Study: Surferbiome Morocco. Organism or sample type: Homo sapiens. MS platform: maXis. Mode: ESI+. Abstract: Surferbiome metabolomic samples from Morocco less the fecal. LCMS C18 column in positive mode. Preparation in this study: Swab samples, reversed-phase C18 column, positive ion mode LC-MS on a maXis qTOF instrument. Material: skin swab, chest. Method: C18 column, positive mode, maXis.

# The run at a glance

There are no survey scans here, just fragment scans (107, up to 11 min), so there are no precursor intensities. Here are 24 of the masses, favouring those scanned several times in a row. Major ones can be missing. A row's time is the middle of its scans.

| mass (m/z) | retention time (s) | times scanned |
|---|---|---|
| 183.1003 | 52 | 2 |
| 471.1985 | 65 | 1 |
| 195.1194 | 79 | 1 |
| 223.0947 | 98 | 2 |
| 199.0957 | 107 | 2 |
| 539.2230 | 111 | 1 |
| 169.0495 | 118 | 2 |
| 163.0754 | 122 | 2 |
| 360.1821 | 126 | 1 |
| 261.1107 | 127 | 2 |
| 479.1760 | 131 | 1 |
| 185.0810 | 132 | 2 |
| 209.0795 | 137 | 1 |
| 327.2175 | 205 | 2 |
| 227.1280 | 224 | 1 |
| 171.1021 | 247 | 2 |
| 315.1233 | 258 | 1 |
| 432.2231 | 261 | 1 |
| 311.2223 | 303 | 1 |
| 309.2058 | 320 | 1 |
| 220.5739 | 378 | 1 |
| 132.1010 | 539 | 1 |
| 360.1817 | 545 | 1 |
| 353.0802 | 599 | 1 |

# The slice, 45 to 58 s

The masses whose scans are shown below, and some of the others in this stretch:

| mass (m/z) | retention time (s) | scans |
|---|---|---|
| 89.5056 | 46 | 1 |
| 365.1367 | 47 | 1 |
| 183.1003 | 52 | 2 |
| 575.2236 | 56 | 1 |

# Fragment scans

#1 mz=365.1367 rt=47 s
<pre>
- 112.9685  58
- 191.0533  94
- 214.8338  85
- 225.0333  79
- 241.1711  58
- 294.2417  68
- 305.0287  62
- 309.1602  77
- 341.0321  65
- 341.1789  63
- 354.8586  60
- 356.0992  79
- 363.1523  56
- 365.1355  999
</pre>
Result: Best ion formula, uncertain: C20H22NaO5+. Another ion of the same compound would help confirm this.

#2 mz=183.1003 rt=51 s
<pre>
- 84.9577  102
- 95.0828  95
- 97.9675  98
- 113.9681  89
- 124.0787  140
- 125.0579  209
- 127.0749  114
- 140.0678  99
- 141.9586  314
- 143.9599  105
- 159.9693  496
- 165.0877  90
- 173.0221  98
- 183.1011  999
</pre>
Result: Best ion formula, uncertain: C6H11N6O+. This spectrum alone may not be enough to confirm it.

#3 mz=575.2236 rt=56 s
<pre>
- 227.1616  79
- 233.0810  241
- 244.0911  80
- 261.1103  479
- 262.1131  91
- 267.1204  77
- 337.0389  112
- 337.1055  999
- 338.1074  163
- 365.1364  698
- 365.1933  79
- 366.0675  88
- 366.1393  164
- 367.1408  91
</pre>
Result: Ion C31H36NaO9+, likely [M+Na]+ of C31H36O9; structure open. Estimated probability 0.74.
Assigned peaks: 227.1616 C11H24NaO3+ | 261.1103 C13H18NaO4+ | 337.1055 C18H18NaO5+ | 365.1364 C20H22NaO5+

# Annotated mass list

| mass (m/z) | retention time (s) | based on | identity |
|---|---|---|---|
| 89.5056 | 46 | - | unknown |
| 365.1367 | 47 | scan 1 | tentatively C20H22NaO5+ |
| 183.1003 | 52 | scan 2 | tentatively C6H11N6O+ |
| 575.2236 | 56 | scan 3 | probably C31H36O9 [M+Na]+ |